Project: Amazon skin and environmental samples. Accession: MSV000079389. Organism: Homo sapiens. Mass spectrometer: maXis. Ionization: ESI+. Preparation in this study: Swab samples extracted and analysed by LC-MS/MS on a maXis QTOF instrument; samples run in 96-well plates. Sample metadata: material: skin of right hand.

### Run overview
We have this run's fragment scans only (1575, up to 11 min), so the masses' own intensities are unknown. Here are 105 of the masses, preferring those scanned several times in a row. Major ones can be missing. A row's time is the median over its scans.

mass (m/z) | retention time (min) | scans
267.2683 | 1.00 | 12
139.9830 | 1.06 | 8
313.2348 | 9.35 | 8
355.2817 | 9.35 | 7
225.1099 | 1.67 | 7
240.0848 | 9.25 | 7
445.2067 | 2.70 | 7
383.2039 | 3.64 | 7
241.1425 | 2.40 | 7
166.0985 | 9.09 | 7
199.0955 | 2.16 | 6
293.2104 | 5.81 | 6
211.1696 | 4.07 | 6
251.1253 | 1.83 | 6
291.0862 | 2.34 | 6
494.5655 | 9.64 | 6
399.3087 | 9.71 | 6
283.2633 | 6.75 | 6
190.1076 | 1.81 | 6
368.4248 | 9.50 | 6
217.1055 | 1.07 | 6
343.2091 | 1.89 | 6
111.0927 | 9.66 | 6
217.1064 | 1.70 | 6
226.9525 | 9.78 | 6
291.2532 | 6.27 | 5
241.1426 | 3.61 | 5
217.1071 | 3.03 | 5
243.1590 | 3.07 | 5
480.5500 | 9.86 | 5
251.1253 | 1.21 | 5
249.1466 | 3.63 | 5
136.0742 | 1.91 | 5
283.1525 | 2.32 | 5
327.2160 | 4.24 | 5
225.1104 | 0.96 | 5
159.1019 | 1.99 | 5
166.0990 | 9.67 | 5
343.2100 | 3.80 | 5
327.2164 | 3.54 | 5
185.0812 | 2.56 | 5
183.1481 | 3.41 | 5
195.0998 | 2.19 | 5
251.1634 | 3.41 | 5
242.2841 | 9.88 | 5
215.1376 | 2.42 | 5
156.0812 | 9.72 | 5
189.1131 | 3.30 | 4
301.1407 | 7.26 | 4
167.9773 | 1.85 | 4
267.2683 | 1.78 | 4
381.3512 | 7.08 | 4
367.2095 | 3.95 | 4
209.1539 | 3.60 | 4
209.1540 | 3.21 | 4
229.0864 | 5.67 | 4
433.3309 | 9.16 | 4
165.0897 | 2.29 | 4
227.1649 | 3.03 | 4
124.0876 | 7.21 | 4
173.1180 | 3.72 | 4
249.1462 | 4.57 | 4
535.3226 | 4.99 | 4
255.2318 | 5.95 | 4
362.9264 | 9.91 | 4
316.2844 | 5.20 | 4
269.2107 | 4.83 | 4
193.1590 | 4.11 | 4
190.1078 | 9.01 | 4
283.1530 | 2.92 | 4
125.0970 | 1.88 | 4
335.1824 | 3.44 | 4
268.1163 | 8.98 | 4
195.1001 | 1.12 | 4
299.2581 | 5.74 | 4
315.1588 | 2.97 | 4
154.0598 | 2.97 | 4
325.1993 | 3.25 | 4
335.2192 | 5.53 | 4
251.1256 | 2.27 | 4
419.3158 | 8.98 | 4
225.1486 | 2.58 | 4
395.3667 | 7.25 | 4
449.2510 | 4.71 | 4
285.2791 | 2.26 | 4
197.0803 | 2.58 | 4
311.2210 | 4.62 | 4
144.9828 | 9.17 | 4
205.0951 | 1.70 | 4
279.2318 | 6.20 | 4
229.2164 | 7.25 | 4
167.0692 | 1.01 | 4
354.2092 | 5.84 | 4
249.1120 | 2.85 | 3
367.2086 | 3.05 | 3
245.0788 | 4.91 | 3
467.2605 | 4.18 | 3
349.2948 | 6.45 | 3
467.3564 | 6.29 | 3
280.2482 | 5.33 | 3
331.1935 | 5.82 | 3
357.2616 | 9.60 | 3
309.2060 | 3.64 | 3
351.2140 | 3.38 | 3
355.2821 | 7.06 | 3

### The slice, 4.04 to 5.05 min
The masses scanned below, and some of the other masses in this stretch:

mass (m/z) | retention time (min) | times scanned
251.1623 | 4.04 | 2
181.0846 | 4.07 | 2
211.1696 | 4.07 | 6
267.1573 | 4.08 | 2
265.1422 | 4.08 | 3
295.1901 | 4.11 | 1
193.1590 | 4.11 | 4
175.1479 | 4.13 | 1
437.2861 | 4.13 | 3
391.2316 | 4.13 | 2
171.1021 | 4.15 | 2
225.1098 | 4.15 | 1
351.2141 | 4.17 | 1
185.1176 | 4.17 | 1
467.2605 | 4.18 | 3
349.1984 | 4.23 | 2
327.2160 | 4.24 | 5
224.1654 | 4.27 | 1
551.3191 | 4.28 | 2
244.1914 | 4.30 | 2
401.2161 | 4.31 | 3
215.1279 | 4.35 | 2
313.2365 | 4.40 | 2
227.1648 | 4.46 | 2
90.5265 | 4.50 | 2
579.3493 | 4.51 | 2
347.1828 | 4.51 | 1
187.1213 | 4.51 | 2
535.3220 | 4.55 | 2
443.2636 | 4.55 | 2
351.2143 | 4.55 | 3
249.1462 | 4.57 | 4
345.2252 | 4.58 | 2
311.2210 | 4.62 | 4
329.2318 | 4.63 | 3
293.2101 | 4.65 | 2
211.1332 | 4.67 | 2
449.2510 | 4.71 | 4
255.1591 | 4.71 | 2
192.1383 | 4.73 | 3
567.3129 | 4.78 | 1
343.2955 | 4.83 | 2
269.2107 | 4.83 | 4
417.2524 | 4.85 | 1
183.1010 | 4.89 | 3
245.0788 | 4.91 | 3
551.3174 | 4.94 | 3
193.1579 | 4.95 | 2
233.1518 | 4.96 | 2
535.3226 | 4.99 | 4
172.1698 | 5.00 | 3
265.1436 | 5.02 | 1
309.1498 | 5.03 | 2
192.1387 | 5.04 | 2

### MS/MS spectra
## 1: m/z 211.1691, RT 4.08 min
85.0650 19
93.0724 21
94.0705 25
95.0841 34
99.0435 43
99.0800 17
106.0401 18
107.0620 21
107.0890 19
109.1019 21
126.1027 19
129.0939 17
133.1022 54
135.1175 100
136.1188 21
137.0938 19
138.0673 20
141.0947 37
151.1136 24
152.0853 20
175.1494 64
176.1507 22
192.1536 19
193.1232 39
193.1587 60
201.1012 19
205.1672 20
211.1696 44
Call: Assigned ions: 193.1587 C13H21O+, 135.1175 C10H15+. Ion formula C13H23O2+; adduct and structure open.

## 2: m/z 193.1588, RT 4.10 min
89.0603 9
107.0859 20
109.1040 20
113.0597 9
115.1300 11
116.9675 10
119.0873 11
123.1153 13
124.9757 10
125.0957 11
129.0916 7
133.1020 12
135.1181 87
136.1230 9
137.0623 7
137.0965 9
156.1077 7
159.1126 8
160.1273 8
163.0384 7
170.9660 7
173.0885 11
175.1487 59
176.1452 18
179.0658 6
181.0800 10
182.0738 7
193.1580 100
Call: Peaks explained: 175.1487 C13H19+, 133.1020 C10H13+, 125.0957 C8H13O+, 107.0859 C8H11+. Likely formula C13H20O ([M+H]+, ion C13H21O+).

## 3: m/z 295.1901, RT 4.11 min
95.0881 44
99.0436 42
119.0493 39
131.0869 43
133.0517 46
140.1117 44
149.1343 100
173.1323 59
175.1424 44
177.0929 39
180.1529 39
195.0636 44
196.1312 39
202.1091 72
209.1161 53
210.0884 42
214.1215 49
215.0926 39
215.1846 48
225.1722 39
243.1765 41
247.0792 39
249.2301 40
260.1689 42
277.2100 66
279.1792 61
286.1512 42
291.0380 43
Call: Ion formula C17H27O4+; adduct and structure open. This scan alone may not settle the call. Some main peaks are unassigned, so the spectrum may be mixed.

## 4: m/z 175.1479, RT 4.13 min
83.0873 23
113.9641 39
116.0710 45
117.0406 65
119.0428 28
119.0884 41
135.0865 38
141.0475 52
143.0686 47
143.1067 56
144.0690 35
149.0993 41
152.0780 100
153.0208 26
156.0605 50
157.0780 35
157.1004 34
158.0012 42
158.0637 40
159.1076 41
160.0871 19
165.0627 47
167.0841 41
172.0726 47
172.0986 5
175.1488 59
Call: Tentative composition C13H19+. This scan alone may not settle the call. Some main peaks are unassigned, so the spectrum may be mixed.

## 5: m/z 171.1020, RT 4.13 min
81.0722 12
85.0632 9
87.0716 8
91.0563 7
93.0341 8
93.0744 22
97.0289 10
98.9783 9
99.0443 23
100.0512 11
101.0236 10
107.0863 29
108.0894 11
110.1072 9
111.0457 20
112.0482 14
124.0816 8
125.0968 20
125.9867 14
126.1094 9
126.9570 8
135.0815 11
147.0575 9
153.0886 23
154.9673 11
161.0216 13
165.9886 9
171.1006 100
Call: Fragment formulas: 135.0815 C9H11O+, 125.0968 C8H13O+, 107.0863 C8H11+, 99.0443 C5H7O2+. Ion formula C9H15O3+; adduct and structure open.

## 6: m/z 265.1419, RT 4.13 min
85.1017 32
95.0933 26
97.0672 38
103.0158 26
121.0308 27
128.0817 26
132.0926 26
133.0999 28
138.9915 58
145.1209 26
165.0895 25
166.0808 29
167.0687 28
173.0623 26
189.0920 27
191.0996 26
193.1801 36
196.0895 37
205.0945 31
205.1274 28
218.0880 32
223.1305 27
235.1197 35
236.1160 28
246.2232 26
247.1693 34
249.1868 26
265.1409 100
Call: Tentative composition C13H22NaO4+. This ion alone may not settle the call. Some main peaks are unassigned, so the spectrum may be mixed.

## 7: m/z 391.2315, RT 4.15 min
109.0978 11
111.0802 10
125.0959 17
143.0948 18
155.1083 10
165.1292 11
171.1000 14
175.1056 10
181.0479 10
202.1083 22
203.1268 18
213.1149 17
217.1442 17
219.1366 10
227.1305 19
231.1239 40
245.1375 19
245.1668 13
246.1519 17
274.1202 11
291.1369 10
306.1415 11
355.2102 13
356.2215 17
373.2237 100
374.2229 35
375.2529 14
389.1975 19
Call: Tentative composition C20H33F2O5+. This scan alone may not settle the call.

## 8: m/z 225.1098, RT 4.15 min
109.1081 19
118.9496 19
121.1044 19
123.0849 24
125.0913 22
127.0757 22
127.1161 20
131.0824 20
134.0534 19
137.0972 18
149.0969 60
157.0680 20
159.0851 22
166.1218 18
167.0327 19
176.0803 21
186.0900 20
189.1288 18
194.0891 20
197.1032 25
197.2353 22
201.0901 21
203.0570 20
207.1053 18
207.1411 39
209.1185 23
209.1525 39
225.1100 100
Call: Tentative composition C10H18NaO4+. This ion alone may not settle the call. Some main peaks are unassigned, so the spectrum may be mixed.

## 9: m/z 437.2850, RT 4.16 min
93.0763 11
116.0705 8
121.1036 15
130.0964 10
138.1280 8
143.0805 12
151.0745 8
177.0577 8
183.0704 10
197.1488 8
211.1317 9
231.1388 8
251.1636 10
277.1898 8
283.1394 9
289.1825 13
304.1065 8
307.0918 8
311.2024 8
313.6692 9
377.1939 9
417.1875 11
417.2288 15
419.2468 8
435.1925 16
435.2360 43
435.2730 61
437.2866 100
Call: Fragments with one fitting formula: 138.1280 C9H16N+, 130.0964 C5H12N3O+, 116.0705 C5H10NO2+.

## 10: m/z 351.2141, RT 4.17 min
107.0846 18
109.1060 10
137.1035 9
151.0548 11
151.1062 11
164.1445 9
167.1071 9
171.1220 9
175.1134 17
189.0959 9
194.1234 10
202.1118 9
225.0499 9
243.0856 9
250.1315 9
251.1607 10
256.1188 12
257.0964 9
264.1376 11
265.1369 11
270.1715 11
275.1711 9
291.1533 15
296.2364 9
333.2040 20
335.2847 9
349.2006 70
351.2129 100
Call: Tentative composition C18H32NaO5+. This ion alone may not settle the call.

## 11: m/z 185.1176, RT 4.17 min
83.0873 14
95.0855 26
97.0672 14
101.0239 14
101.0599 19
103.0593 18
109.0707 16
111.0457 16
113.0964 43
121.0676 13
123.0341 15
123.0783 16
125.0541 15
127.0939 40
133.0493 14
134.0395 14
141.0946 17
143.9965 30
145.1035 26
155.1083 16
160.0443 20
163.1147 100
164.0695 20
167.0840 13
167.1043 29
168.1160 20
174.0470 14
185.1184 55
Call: Assigned ions: 113.0964 C7H13O+, 95.0855 C7H11+. Tentative composition C10H17O3+. Some main peaks are unassigned, so the spectrum may be mixed.

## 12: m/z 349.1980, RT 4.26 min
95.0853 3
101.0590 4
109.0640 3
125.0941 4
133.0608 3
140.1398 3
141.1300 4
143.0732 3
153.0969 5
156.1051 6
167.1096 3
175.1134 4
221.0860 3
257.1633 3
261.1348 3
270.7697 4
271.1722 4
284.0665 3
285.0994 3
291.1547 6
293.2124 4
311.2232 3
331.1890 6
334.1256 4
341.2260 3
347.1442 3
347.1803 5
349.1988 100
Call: Tentative composition C18H30NaO5+. This scan alone may not settle the call.

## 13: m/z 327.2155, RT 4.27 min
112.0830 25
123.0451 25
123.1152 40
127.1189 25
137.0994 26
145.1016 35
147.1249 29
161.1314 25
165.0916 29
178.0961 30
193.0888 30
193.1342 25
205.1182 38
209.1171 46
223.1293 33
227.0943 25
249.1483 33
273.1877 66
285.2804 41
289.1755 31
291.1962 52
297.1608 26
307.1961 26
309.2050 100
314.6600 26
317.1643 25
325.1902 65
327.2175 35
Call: Ion formula C18H31O5+; adduct and structure open. This scan alone may not settle the call. Some main peaks are unassigned, so the spectrum may be mixed.

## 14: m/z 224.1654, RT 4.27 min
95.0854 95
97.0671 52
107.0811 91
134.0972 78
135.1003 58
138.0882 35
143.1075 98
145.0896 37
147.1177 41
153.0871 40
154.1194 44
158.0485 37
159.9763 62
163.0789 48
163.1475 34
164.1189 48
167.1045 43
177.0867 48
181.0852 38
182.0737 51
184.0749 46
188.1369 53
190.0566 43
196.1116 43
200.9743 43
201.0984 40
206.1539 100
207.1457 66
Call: Candidate ion formulas, none certain: C13H22NO2+ 0.70. Top candidate: [M+H]+ of C13H21NO2. Assuming C13H22NO2+: fragments: 206.1539 C13H20NO+, 143.1075 C8H15O2+, 134.0972 C9H12N+, 95.0854 C7H11+. Precursor loses H2O to 206.1539.

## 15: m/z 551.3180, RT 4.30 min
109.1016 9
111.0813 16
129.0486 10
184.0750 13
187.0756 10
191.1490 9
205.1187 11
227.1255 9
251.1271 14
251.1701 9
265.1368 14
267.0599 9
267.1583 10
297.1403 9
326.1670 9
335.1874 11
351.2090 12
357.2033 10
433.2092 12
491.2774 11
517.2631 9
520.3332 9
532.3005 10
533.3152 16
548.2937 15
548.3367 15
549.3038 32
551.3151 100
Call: Tentative composition C26H49NO9P+. What was isolated is the M+1 isotope of that ion.

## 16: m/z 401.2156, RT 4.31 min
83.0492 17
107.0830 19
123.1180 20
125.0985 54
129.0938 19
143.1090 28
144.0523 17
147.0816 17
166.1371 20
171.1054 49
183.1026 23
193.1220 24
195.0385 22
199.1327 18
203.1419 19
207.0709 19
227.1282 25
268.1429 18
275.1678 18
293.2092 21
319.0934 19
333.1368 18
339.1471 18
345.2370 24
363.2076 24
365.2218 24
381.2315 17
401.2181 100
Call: Tentative composition C20H33O8+. This scan alone may not settle the call.

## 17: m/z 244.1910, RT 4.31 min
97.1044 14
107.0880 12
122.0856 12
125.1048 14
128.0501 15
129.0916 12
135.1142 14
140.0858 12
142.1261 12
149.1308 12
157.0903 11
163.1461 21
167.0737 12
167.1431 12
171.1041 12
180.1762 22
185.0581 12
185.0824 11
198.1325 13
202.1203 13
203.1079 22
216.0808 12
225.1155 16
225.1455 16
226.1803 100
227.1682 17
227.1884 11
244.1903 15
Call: Assigned product ions: 226.1803 C13H24NO2+, 167.1431 C11H19O+, 129.0916 C7H13O2+. Ion formula C13H26NO3+; adduct and structure open. Some main peaks are unassigned, so the spectrum may be mixed.

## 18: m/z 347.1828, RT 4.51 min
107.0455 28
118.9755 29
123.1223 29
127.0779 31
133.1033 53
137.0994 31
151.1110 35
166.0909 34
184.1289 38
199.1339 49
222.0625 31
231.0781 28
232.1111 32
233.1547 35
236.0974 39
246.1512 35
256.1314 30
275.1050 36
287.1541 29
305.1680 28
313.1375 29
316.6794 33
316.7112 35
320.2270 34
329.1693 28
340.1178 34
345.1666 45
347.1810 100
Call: Tentative composition C18H28NaO5+. This ion alone may not settle the call. Some main peaks are unassigned, so the spectrum may be mixed.

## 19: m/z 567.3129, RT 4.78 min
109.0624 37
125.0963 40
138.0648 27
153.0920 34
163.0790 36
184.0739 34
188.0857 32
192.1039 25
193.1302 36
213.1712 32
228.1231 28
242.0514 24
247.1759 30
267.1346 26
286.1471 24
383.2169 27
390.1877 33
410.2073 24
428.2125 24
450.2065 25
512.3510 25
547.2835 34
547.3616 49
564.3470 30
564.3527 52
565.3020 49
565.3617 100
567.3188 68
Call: Fragments with one fitting formula: 153.0920 C9H13O2+.

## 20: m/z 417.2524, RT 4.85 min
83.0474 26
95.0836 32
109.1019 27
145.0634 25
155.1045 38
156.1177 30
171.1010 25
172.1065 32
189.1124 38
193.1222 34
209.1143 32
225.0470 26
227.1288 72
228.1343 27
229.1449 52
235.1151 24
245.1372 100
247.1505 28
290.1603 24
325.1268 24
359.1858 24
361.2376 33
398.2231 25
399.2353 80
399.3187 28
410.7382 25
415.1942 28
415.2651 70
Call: Fragments with one fitting formula: 109.1019 C8H13+.

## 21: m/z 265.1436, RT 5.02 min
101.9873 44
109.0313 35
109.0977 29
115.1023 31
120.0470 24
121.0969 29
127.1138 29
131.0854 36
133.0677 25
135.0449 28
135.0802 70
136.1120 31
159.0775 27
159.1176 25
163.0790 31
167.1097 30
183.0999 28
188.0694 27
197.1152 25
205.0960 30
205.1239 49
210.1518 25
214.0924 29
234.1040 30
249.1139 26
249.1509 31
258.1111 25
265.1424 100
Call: Fragment formulas: 159.1176 C12H15+, 135.0802 C9H11O+, 135.0449 C8H7O2+, 131.0854 C10H11+. Likely formula C15H20O4 ([M+H]+, ion C15H21O4+). Some main peaks are unassigned, so the spectrum may be mixed.

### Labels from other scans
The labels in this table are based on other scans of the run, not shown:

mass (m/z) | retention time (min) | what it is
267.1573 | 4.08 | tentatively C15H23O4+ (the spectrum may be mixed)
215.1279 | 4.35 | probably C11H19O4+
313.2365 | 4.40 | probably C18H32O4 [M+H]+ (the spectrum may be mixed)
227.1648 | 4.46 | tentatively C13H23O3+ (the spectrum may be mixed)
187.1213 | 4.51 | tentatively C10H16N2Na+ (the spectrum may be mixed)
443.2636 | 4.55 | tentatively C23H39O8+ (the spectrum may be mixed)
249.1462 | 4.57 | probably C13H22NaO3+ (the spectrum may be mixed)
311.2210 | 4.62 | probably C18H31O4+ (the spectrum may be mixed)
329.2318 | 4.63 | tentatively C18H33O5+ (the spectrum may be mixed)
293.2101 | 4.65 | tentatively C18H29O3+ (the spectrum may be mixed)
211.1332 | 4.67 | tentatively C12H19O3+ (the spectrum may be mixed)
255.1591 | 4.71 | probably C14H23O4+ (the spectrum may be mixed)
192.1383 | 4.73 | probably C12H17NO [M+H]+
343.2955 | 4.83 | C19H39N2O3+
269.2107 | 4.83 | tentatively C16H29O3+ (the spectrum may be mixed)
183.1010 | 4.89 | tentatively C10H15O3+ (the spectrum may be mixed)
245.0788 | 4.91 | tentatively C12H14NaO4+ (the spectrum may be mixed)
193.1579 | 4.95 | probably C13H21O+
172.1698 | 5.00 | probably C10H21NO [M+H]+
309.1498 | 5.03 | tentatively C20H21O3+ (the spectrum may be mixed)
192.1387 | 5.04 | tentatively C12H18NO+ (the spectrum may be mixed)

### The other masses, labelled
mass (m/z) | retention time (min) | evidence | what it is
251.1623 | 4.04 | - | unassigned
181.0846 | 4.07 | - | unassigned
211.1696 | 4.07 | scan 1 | probably C13H23O2+
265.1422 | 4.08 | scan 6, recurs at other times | tentatively C13H22NaO4+ (the spectrum may be mixed) (perhaps background, or a peak's tail)
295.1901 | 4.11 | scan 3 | probably C17H27O4+ (the spectrum may be mixed)
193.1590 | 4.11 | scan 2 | probably C13H20O [M+H]+
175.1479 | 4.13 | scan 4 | tentatively C13H19+ (the spectrum may be mixed)
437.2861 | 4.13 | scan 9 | unassigned
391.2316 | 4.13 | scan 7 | tentatively C20H33F2O5+
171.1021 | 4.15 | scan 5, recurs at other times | probably C9H15O3+ (perhaps background, or a peak's tail)
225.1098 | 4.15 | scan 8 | tentatively C10H18NaO4+ (the spectrum may be mixed)
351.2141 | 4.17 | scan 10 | tentatively C18H32NaO5+
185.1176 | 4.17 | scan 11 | tentatively C10H17O3+ (the spectrum may be mixed)
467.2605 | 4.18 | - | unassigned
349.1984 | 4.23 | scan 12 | tentatively C18H30NaO5+
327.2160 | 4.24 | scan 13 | probably C18H31O5+ (the spectrum may be mixed)
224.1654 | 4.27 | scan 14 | unassigned
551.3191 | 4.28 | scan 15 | perhaps an isotope peak of C26H49NO9P+
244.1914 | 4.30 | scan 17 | probably C13H26NO3+ (the spectrum may be mixed)
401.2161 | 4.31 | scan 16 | tentatively C20H33O8+
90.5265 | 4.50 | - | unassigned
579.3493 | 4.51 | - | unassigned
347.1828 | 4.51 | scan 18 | tentatively C18H28NaO5+ (the spectrum may be mixed)
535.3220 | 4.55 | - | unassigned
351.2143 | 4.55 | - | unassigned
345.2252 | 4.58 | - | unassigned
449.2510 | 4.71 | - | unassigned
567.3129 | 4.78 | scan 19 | unassigned
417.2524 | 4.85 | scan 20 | unassigned
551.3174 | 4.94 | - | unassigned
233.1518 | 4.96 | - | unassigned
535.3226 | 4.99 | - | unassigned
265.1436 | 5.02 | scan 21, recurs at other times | probably C15H20O4 [M+H]+ (the spectrum may be mixed) (perhaps background, or a peak's tail)